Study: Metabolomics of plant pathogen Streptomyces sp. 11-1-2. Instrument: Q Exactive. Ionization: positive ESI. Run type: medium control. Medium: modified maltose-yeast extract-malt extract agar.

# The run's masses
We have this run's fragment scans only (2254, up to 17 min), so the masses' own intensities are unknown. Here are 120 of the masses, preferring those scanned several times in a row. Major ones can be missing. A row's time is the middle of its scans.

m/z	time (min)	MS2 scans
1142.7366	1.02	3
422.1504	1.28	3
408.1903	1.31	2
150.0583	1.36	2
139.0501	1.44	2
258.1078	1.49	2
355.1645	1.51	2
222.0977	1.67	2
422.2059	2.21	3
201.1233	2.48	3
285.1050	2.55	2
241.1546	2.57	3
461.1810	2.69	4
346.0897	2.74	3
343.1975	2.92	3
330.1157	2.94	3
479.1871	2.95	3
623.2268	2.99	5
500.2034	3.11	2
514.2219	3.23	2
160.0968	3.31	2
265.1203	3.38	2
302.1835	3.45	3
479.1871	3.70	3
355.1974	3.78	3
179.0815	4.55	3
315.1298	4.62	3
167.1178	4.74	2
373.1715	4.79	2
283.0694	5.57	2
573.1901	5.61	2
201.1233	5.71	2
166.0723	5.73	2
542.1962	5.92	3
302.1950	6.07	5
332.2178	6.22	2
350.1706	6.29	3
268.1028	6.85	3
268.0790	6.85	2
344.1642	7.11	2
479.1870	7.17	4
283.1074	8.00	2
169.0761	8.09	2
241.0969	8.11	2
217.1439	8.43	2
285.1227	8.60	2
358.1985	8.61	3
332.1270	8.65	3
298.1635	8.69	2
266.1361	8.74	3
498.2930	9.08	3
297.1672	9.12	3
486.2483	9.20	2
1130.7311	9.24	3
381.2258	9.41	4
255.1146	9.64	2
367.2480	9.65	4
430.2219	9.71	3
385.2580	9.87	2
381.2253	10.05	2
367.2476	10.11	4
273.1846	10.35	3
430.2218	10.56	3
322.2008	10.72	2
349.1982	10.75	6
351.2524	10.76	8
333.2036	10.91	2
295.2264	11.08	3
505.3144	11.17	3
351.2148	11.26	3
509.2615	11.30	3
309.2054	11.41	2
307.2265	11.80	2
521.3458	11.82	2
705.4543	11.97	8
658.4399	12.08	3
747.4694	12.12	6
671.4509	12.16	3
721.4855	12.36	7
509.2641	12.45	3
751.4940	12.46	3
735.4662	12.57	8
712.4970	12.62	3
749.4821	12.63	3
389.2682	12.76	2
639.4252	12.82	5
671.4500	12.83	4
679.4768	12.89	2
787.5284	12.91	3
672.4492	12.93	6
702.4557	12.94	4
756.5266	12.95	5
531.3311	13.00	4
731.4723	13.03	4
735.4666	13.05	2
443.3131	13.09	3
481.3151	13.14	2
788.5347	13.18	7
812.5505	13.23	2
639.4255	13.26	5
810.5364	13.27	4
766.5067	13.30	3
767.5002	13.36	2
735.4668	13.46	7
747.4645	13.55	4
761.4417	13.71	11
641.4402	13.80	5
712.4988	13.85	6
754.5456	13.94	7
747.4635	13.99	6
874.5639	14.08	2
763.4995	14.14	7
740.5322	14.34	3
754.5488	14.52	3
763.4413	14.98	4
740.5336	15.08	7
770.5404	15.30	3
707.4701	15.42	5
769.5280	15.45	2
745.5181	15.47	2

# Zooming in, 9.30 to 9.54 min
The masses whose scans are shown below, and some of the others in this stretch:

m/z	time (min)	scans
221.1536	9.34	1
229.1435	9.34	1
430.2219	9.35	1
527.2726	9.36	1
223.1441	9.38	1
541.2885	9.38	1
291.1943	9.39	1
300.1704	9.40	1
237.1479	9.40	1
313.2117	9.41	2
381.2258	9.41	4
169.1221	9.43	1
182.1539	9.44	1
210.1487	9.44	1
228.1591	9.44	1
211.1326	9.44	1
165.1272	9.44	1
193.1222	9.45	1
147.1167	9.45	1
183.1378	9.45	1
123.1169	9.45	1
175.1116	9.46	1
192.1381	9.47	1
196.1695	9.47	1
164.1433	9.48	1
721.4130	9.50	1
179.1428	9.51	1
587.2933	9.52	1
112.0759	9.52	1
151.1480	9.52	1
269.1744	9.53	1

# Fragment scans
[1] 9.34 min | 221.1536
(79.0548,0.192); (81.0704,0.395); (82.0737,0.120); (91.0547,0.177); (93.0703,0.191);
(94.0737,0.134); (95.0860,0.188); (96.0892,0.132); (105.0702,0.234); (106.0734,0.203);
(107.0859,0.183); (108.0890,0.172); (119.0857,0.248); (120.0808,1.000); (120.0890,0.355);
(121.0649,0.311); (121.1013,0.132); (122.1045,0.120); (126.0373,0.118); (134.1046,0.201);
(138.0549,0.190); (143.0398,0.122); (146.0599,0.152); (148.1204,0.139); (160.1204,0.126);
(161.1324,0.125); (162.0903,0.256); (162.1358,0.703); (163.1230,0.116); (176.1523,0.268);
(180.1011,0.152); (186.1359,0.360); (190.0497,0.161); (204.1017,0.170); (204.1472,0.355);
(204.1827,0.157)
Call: Neutral losses: C2H4O2 to 161.1324. Low-mass fragments fit 163.1230 C10H15N2+, 161.1324 C12H17+, 121.1013 C9H13+, 121.0649 C8H9O+, 119.0857 C9H11+, 107.0859 C8H11+, 105.0702 C8H9+, 95.0860 C7H11+, 93.0703 C7H9+, 91.0547 C7H7+, 81.0704 C6H9+, 79.0548 C6H7+. Often a marker: 91.0547 (benzyl or tropylium); isomers are possible. No confident formula. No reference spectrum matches.

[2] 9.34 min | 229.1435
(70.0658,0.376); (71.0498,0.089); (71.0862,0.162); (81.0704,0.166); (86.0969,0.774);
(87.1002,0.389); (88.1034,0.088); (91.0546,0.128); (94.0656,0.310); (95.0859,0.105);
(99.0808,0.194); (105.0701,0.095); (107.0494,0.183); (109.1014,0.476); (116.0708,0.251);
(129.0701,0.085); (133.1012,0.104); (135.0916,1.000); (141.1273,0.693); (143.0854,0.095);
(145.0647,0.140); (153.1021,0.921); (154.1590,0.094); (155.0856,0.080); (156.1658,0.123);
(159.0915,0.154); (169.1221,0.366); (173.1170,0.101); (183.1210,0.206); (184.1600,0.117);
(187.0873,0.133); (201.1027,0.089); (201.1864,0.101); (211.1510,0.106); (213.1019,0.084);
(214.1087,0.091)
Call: Neutral losses: C2H4O2 to 169.1221. Low-mass fragments fit 173.1170 C9H17O3+, 169.1221 C10H17O2+, 159.0915 C10H11N2+, 153.1021 C8H13N2O+, 141.1273 C9H17O+, 135.0916 C8H11N2+, 109.1014 C8H13+, 99.0808 C6H11O+, 95.0859 C7H11+, 94.0656 C6H8N+, 86.0969 C5H12N+, 81.0704 C6H9+. Often a marker: 159.0915 (tryptophan immonium), 86.0969 (leucine or isoleucine immonium); isomers are possible. No confident formula. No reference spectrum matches.

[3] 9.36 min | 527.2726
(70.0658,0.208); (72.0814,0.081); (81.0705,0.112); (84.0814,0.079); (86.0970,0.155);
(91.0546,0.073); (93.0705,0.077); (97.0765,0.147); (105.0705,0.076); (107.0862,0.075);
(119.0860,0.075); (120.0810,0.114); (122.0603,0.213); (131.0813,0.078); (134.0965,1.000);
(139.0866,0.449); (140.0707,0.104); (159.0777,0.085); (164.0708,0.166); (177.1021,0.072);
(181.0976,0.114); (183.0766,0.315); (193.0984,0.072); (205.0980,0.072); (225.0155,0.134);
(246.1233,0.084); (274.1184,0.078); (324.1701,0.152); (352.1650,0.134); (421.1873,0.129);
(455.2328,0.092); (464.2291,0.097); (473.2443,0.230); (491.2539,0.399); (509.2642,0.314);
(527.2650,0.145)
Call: C29H39N2O7+; most likely C29H38N2O7 as [M+H]+. No structure assigned. Estimated probability 0.93. Likely class: Prenol lipids.
Peaks: m/z 70.0658 C4H8N+; m/z 72.0814 C4H10N+; m/z 81.0705 C6H9+; m/z 84.0814 C5H10N+; m/z 86.0970 C5H12N+; m/z 91.0546 C7H7+; m/z 93.0705 C7H9+; m/z 97.0765 C5H9N2+; m/z 105.0705 C8H9+; m/z 107.0862 C8H11+; m/z 119.0860 C9H11+; m/z 120.0810 C8H10N+; m/z 122.0603 C7H8NO+; m/z 131.0813 C5H11N2O2+; m/z 134.0965 C9H12N+; m/z 139.0866 C7H11N2O+; m/z 140.0707 C7H10NO2+; m/z 164.0708 C9H10NO2+; m/z 177.1021 C10H13N2O+; m/z 181.0976 C9H13N2O2+; m/z 183.0766 C8H11N2O3+; m/z 193.0984 C10H13N2O2+; m/z 205.0980 C11H13N2O2+; m/z 225.0155 C8H5N2O6+; m/z 455.2328 C29H31N2O3+; m/z 473.2443 C29H33N2O4+; m/z 491.2539 C29H35N2O5+; m/z 509.2642 C29H37N2O6+

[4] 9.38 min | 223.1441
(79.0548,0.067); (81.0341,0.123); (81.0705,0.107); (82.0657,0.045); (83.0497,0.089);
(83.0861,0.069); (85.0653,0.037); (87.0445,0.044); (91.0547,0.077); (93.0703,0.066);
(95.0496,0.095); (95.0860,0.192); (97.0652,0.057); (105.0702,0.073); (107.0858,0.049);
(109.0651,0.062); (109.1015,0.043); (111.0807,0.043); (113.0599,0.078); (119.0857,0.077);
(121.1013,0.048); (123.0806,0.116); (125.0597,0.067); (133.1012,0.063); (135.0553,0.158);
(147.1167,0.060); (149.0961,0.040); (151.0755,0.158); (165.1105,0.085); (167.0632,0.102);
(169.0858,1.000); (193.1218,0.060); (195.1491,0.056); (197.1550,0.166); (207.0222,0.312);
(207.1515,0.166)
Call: Low-mass fragments fit 147.1167 C11H15+, 133.1012 C10H13+, 125.0597 C7H9O2+, 123.0806 C8H11O+, 119.0857 C9H11+, 113.0599 C6H9O2+, 109.0651 C7H9O+, 105.0702 C8H9+, 97.0652 C6H9O+, 95.0860 C7H11+, 95.0496 C6H7O+, 93.0703 C7H9+, 91.0547 C7H7+, 83.0861 C6H11+, 83.0497 C5H7O+, 81.0705 C6H9+, 81.0341 C5H5O+, 79.0548 C6H7+. No confident formula. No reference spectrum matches.

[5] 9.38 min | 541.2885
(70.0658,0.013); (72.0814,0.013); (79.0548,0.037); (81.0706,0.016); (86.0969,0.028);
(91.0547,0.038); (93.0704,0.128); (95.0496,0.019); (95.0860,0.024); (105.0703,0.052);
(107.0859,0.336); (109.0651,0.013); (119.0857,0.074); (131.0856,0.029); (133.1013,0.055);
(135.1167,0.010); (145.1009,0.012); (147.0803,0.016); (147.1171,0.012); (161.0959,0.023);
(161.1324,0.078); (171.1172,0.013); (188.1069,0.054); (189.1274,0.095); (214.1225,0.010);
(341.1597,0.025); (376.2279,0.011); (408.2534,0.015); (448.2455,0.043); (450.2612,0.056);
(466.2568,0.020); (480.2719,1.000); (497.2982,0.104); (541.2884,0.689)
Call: Tentatively COC1CCC=C(C)C(=O)Nc2ccc(O)c(c2)CC(C)CC(OC)C(O)C(C)C=C(C)C1OC(N)=O or a related isomer (C28H42N2O7, [M+Na]+). Estimated probability 0.51.
Peaks: m/z 93.0704 C7H9+; m/z 105.0703 C8H9+; m/z 107.0859 C8H11+; m/z 119.0857 C9H11+; m/z 133.1013 C10H13+; m/z 161.1324 C12H17+; m/z 188.1069 C12H14NO+; m/z 189.1274 C13H17O+; m/z 448.2455 C26H35NNaO4+; m/z 450.2612 C26H37NNaO4+; m/z 480.2719 C27H39NNaO5+; m/z 497.2982 C27H42N2NaO5+; m/z 541.2884 C28H42N2NaO7+ precursor

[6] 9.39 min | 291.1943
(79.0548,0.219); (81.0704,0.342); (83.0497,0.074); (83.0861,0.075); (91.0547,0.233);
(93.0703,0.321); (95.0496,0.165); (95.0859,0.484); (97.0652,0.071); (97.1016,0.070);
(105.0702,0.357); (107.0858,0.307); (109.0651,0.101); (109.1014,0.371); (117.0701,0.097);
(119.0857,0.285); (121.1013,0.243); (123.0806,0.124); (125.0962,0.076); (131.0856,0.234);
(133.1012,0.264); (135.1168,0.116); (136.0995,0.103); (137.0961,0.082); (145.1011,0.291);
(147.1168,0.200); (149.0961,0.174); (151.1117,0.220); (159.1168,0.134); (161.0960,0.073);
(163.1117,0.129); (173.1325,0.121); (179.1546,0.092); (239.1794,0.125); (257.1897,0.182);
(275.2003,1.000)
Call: Composition C18H27O3+; not identified further. Estimated probability 1.00.
Peaks: m/z 79.0548 C6H7+; m/z 81.0704 C6H9+; m/z 83.0497 C5H7O+; m/z 83.0861 C6H11+; m/z 91.0547 C7H7+; m/z 93.0703 C7H9+; m/z 95.0496 C6H7O+; m/z 95.0859 C7H11+; m/z 97.0652 C6H9O+; m/z 97.1016 C7H13+; m/z 105.0702 C8H9+; m/z 107.0858 C8H11+; m/z 109.0651 C7H9O+; m/z 109.1014 C8H13+; m/z 117.0701 C9H9+; m/z 119.0857 C9H11+; m/z 121.1013 C9H13+; m/z 123.0806 C8H11O+; m/z 125.0962 C8H13O+; m/z 131.0856 C10H11+; m/z 133.1012 C10H13+; m/z 135.1168 C10H15+; m/z 137.0961 C9H13O+; m/z 145.1011 C11H13+; m/z 147.1168 C11H15+; m/z 149.0961 C10H13O+; m/z 151.1117 C10H15O+; m/z 159.1168 C12H15+; m/z 161.0960 C11H13O+; m/z 163.1117 C11H15O+; m/z 173.1325 C13H17+

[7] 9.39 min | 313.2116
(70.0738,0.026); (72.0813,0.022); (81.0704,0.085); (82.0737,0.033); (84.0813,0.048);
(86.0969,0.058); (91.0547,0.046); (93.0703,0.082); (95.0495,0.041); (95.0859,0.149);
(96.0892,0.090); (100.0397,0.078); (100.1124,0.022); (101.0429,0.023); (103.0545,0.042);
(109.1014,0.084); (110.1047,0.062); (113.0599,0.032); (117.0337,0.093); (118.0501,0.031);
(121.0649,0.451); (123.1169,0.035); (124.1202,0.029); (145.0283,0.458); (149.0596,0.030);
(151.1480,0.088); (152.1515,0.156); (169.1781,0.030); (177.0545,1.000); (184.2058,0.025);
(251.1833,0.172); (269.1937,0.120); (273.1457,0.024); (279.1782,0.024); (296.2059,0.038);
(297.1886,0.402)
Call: Low-mass fragments fit 151.1480 C11H19+, 121.0649 C8H9O+, 109.1014 C8H13+, 100.0397 C4H6NO2+, 95.0859 C7H11+, 93.0703 C7H9+, 86.0969 C5H12N+, 81.0704 C6H9+. No confident formula. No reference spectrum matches.

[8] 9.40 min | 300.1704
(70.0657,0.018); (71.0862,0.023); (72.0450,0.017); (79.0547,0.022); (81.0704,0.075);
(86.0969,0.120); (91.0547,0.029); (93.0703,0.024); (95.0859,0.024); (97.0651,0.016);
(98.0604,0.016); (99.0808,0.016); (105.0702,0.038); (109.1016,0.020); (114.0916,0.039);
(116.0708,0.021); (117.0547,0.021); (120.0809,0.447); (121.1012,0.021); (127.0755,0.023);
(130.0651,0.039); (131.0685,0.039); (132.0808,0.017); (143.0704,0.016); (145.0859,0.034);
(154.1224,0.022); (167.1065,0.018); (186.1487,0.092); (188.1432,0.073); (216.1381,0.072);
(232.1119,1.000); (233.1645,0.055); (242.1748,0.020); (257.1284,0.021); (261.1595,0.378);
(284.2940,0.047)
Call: Tentative formulas, best first: C17H22N3O2+, score 0.77. Top candidate: [M+H]+ of C17H21N3O2. If C17H22N3O2+: assigned product ions: 261.1595 C15H21N2O2+, 233.1645 C14H21N2O+, 216.1381 C14H18NO+, 188.1432 C13H18N+, 120.0809 C8H10N+, 86.0969 C5H12N+, 81.0704 C6H9+. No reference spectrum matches.

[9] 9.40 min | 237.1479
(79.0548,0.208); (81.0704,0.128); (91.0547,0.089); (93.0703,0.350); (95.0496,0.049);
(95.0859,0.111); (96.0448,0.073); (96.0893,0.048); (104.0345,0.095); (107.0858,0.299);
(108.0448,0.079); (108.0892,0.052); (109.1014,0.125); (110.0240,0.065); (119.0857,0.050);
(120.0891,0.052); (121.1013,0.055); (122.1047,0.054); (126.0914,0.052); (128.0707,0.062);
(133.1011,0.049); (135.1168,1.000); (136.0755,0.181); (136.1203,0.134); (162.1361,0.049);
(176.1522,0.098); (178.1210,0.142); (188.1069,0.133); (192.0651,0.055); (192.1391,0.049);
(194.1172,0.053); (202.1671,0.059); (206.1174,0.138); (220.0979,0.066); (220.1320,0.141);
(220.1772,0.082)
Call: Best ion formula, uncertain: C14H21O3+. Estimated probability 0.78.
Peaks: m/z 79.0548 C6H7+; m/z 81.0704 C6H9+; m/z 91.0547 C7H7+; m/z 93.0703 C7H9+; m/z 95.0496 C6H7O+; m/z 95.0859 C7H11+; m/z 107.0858 C8H11+; m/z 109.1014 C8H13+; m/z 119.0857 C9H11+; m/z 121.1013 C9H13+; m/z 133.1011 C10H13+; m/z 135.1168 C10H15+

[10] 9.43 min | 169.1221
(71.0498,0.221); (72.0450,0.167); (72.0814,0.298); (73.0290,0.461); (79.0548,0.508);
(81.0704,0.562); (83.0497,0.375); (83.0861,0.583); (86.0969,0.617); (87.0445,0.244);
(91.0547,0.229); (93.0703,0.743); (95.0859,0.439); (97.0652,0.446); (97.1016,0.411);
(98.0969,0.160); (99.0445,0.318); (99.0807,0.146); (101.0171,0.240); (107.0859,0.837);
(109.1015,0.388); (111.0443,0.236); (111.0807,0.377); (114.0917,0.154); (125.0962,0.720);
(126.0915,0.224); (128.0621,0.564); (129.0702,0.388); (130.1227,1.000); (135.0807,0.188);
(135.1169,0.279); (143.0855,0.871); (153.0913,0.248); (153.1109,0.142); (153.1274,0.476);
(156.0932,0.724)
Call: Neutral losses: C2H4O2 to 109.1015. Low-mass fragments fit 153.1274 C10H17O+, 153.0913 C9H13O2+, 135.1169 C10H15+, 126.0915 C7H12NO+, 125.0962 C8H13O+, 114.0917 C6H12NO+, 111.0807 C7H11O+, 111.0443 C6H7O2+, 109.1015 C8H13+, 107.0859 C8H11+, 99.0807 C6H11O+, 99.0445 C5H7O2+, 98.0969 C6H12N+, 97.1016 C7H13+, 97.0652 C6H9O+, 95.0859 C7H11+, 93.0703 C7H9+, 87.0445 C4H7O2+, 83.0861 C6H11+, 83.0497 C5H7O+, 81.0704 C6H9+, 79.0548 C6H7+. No confident formula. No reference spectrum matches.

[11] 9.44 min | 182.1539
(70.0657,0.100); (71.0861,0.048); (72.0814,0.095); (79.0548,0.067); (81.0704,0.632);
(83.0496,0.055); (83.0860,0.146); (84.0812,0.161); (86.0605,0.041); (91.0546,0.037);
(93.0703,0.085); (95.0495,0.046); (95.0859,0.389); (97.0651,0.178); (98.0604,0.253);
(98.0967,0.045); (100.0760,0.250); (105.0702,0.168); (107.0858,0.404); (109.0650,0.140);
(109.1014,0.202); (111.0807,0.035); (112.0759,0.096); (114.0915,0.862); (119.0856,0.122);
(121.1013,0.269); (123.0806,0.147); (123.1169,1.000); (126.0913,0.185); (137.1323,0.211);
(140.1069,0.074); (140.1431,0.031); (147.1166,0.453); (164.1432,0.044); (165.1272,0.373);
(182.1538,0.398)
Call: Composition C11H20NO+; not identified further. Estimated probability 0.99.
Peaks: m/z 70.0657 C4H8N+; m/z 71.0861 C5H11+; m/z 72.0814 C4H10N+; m/z 79.0548 C6H7+; m/z 81.0704 C6H9+; m/z 83.0496 C5H7O+; m/z 83.0860 C6H11+; m/z 84.0812 C5H10N+; m/z 86.0605 C4H8NO+; m/z 93.0703 C7H9+; m/z 95.0495 C6H7O+; m/z 95.0859 C7H11+; m/z 97.0651 C6H9O+; m/z 98.0604 C5H8NO+; m/z 98.0967 C6H12N+; m/z 100.0760 C5H10NO+; m/z 105.0702 C8H9+; m/z 107.0858 C8H11+; m/z 109.0650 C7H9O+; m/z 109.1014 C8H13+; m/z 112.0759 C6H10NO+; m/z 114.0915 C6H12NO+; m/z 119.0856 C9H11+; m/z 121.1013 C9H13+; m/z 123.0806 C8H11O+; m/z 123.1169 C9H15+; m/z 126.0913 C7H12NO+; m/z 137.1323 C10H17+; m/z 140.1069 C8H14NO+; m/z 147.1166 C11H15+; m/z 164.1432 C11H18N+; m/z 165.1272 C11H17O+; m/z 182.1538 C11H20NO+ precursor

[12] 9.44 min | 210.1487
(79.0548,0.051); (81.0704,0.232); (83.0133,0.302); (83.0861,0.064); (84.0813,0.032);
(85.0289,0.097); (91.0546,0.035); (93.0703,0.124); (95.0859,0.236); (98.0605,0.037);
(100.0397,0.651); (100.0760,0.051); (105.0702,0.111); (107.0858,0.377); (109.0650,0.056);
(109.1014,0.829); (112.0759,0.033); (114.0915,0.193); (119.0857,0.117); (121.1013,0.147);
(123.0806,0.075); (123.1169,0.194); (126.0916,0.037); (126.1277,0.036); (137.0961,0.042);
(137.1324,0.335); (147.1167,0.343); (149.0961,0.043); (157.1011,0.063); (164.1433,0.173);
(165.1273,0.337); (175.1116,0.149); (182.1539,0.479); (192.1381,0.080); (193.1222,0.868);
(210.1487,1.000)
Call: Composition C12H20NO2+; not identified further. Estimated probability 0.93.
Peaks: m/z 79.0548 C6H7+; m/z 81.0704 C6H9+; m/z 83.0133 C4H3O2+; m/z 83.0861 C6H11+; m/z 85.0289 C4H5O2+; m/z 91.0546 C7H7+; m/z 93.0703 C7H9+; m/z 95.0859 C7H11+; m/z 98.0605 C5H8NO+; m/z 100.0397 C4H6NO2+; m/z 100.0760 C5H10NO+; m/z 105.0702 C8H9+; m/z 107.0858 C8H11+; m/z 109.0650 C7H9O+; m/z 109.1014 C8H13+; m/z 114.0915 C6H12NO+; m/z 119.0857 C9H11+; m/z 121.1013 C9H13+; m/z 123.0806 C8H11O+; m/z 123.1169 C9H15+; m/z 126.0916 C7H12NO+; m/z 126.1277 C8H16N+; m/z 137.0961 C9H13O+; m/z 137.1324 C10H17+; m/z 147.1167 C11H15+; m/z 149.0961 C10H13O+; m/z 157.1011 C12H13+; m/z 164.1433 C11H18N+; m/z 165.1273 C11H17O+; m/z 175.1116 C12H15O+; m/z 182.1539 C11H20NO+; m/z 192.1381 C12H18NO+; m/z 193.1222 C12H17O2+; m/z 210.1487 C12H20NO2+ precursor

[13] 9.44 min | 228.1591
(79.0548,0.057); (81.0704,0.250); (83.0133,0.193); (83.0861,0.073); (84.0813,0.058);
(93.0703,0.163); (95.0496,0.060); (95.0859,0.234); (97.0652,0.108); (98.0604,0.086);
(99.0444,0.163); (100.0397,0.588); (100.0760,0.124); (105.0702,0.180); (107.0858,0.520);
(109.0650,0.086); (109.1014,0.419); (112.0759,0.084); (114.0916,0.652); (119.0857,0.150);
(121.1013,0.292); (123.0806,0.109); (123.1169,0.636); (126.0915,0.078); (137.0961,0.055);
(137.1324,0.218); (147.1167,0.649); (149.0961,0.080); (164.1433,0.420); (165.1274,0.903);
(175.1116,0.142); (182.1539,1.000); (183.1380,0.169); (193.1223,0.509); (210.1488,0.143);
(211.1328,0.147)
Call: Composition C12H22NO3+; not identified further. Estimated probability 1.00.
Peaks: m/z 79.0548 C6H7+; m/z 81.0704 C6H9+; m/z 83.0133 C4H3O2+; m/z 83.0861 C6H11+; m/z 84.0813 C5H10N+; m/z 93.0703 C7H9+; m/z 95.0496 C6H7O+; m/z 95.0859 C7H11+; m/z 97.0652 C6H9O+; m/z 98.0604 C5H8NO+; m/z 99.0444 C5H7O2+; m/z 100.0397 C4H6NO2+; m/z 100.0760 C5H10NO+; m/z 105.0702 C8H9+; m/z 107.0858 C8H11+; m/z 109.0650 C7H9O+; m/z 109.1014 C8H13+; m/z 112.0759 C6H10NO+; m/z 114.0916 C6H12NO+; m/z 119.0857 C9H11+; m/z 121.1013 C9H13+; m/z 123.0806 C8H11O+; m/z 123.1169 C9H15+; m/z 126.0915 C7H12NO+; m/z 137.0961 C9H13O+; m/z 137.1324 C10H17+; m/z 147.1167 C11H15+; m/z 149.0961 C10H13O+; m/z 164.1433 C11H18N+; m/z 165.1274 C11H17O+; m/z 175.1116 C12H15O+; m/z 182.1539 C11H20NO+; m/z 183.1380 C11H19O2+; m/z 193.1223 C12H17O2+; m/z 210.1488 C12H20NO2+; m/z 211.1328 C12H19O3+

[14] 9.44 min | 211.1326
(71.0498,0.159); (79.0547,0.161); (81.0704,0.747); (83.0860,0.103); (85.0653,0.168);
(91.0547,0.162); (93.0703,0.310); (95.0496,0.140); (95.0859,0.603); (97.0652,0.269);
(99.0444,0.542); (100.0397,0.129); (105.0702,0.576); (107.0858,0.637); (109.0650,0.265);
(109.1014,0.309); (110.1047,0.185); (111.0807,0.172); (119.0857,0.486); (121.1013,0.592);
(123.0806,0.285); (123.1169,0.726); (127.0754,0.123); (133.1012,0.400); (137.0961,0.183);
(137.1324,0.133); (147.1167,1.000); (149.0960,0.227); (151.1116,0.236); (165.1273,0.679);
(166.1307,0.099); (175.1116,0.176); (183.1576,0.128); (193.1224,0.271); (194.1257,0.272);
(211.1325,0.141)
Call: Composition C12H19O3+; not identified further. Estimated probability 1.00.
Peaks: m/z 71.0498 C4H7O+; m/z 79.0547 C6H7+; m/z 81.0704 C6H9+; m/z 83.0860 C6H11+; m/z 85.0653 C5H9O+; m/z 91.0547 C7H7+; m/z 93.0703 C7H9+; m/z 95.0496 C6H7O+; m/z 95.0859 C7H11+; m/z 97.0652 C6H9O+; m/z 99.0444 C5H7O2+; m/z 105.0702 C8H9+; m/z 107.0858 C8H11+; m/z 109.0650 C7H9O+; m/z 109.1014 C8H13+; m/z 111.0807 C7H11O+; m/z 119.0857 C9H11+; m/z 121.1013 C9H13+; m/z 123.0806 C8H11O+; m/z 123.1169 C9H15+; m/z 127.0754 C7H11O2+; m/z 133.1012 C10H13+; m/z 137.0961 C9H13O+; m/z 137.1324 C10H17+; m/z 147.1167 C11H15+; m/z 149.0960 C10H13O+; m/z 151.1116 C10H15O+; m/z 165.1273 C11H17O+; m/z 175.1116 C12H15O+; m/z 193.1224 C12H17O2+; m/z 211.1325 C12H19O3+ precursor

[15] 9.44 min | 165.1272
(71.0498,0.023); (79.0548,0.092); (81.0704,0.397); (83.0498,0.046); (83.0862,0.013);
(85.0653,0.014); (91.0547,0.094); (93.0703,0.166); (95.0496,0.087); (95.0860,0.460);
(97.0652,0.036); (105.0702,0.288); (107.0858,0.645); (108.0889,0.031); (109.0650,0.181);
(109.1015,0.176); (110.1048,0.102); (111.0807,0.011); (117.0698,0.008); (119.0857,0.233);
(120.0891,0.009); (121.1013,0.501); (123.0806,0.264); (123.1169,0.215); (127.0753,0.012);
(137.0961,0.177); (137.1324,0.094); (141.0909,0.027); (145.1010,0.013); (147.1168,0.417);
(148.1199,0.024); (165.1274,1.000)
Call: Composition C11H17O+; not identified further. Estimated probability 1.00. Likely class: Organooxygen compounds.
Peaks: m/z 79.0548 C6H7+; m/z 81.0704 C6H9+; m/z 83.0498 C5H7O+; m/z 91.0547 C7H7+; m/z 93.0703 C7H9+; m/z 95.0496 C6H7O+; m/z 95.0860 C7H11+; m/z 97.0652 C6H9O+; m/z 105.0702 C8H9+; m/z 107.0858 C8H11+; m/z 109.0650 C7H9O+; m/z 109.1015 C8H13+; m/z 119.0857 C9H11+; m/z 121.1013 C9H13+; m/z 123.0806 C8H11O+; m/z 123.1169 C9H15+; m/z 137.0961 C9H13O+; m/z 137.1324 C10H17+; m/z 147.1168 C11H15+; m/z 165.1274 C11H17O+ precursor

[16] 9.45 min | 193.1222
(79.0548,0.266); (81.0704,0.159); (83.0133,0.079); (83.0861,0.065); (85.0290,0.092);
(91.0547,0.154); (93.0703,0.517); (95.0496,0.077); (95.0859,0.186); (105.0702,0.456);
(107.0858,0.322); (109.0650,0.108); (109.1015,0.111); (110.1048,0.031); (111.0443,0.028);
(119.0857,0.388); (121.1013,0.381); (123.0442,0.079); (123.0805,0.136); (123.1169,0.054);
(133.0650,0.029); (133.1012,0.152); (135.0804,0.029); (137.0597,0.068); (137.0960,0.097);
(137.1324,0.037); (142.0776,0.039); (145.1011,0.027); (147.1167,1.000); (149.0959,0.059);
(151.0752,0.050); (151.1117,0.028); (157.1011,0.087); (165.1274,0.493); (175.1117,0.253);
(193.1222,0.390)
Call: Composition C12H17O2+; not identified further. Estimated probability 1.00.
Peaks: m/z 79.0548 C6H7+; m/z 81.0704 C6H9+; m/z 83.0133 C4H3O2+; m/z 83.0861 C6H11+; m/z 85.0290 C4H5O2+; m/z 91.0547 C7H7+; m/z 93.0703 C7H9+; m/z 95.0496 C6H7O+; m/z 95.0859 C7H11+; m/z 105.0702 C8H9+; m/z 107.0858 C8H11+; m/z 109.0650 C7H9O+; m/z 109.1015 C8H13+; m/z 119.0857 C9H11+; m/z 121.1013 C9H13+; m/z 123.0442 C7H7O2+; m/z 123.0805 C8H11O+; m/z 123.1169 C9H15+; m/z 133.1012 C10H13+; m/z 137.0597 C8H9O2+; m/z 137.0960 C9H13O+; m/z 147.1167 C11H15+; m/z 149.0959 C10H13O+; m/z 151.0752 C9H11O2+; m/z 157.1011 C12H13+; m/z 165.1274 C11H17O+; m/z 175.1117 C12H15O+; m/z 193.1222 C12H17O2+ precursor

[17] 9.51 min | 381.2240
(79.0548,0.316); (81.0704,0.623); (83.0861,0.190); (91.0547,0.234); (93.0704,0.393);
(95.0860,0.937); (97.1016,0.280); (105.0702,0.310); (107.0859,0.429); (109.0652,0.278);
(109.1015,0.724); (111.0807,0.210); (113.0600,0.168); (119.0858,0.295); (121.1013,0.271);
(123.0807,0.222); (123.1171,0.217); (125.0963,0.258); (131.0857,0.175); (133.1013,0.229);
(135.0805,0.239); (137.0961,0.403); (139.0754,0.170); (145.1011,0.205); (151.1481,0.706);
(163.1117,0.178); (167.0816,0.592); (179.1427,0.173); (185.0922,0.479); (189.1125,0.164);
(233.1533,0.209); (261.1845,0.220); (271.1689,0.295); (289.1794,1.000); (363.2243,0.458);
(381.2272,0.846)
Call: Low-mass fragments fit 167.0816 C8H11N2O2+, 163.1117 C11H15O+, 151.1481 C11H19+, 145.1011 C11H13+, 137.0961 C9H13O+, 135.0805 C9H11O+, 133.1013 C10H13+, 131.0857 C10H11+, 125.0963 C8H13O+, 123.1171 C9H15+, 123.0807 C8H11O+, 121.1013 C9H13+, 119.0858 C9H11+, 113.0600 C6H9O2+, 111.0807 C7H11O+, 109.1015 C8H13+, 109.0652 C7H9O+, 107.0859 C8H11+, 105.0702 C8H9+, 97.1016 C7H13+, 95.0860 C7H11+, 93.0704 C7H9+, 91.0547 C7H7+, 83.0861 C6H11+, 81.0704 C6H9+, 79.0548 C6H7+. Often a marker: 91.0547 (benzyl or tropylium); isomers are possible. Tentative formulas, best first: C17H29N6O4+, score 0.17. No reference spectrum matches.

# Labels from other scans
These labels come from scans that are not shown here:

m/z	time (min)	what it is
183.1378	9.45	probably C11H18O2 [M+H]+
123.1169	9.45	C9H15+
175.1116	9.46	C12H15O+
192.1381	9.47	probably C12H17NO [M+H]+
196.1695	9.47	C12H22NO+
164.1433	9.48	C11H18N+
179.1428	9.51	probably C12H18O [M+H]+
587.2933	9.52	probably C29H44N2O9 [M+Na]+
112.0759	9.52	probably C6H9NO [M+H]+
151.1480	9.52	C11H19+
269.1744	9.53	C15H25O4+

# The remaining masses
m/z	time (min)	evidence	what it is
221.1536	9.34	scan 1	not assigned
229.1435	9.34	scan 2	not assigned
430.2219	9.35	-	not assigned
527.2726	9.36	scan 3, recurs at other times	probably C29H38N2O7 [M+H]+ (perhaps background, or a peak's tail)
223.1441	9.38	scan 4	not assigned
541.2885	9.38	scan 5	tentatively COC1CCC=C(C)C(=O)Nc2ccc(O)c(c2)CC(C)CC(OC)C(O)C(C)C=C(C)C1OC(N)=O or an isomer, C28H42N2O7 [M+Na]+
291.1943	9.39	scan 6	C18H27O3+
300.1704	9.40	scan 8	not assigned
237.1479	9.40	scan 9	tentatively C14H21O3+
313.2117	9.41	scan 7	not assigned
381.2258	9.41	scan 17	not assigned
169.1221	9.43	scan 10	not assigned
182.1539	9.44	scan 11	C11H20NO+
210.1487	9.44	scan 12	C12H20NO2+
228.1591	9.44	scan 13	C12H22NO3+
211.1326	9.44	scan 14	C12H19O3+
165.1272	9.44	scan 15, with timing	probably [M+H-H2O]+ of the molecule that gives 183.1378 (C11H18O2)
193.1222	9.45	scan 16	C12H17O2+
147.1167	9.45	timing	probably [M+H-2H2O]+ of the molecule that gives 183.1378 (C11H18O2)
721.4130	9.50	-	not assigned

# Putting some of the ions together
- At 9.45 min, 3 masses probably come from one molecule, C11H18O2: 183.1378 [M+H]+, 165.1272 [M+H-H2O]+ and 147.1167 [M+H-2H2O]+.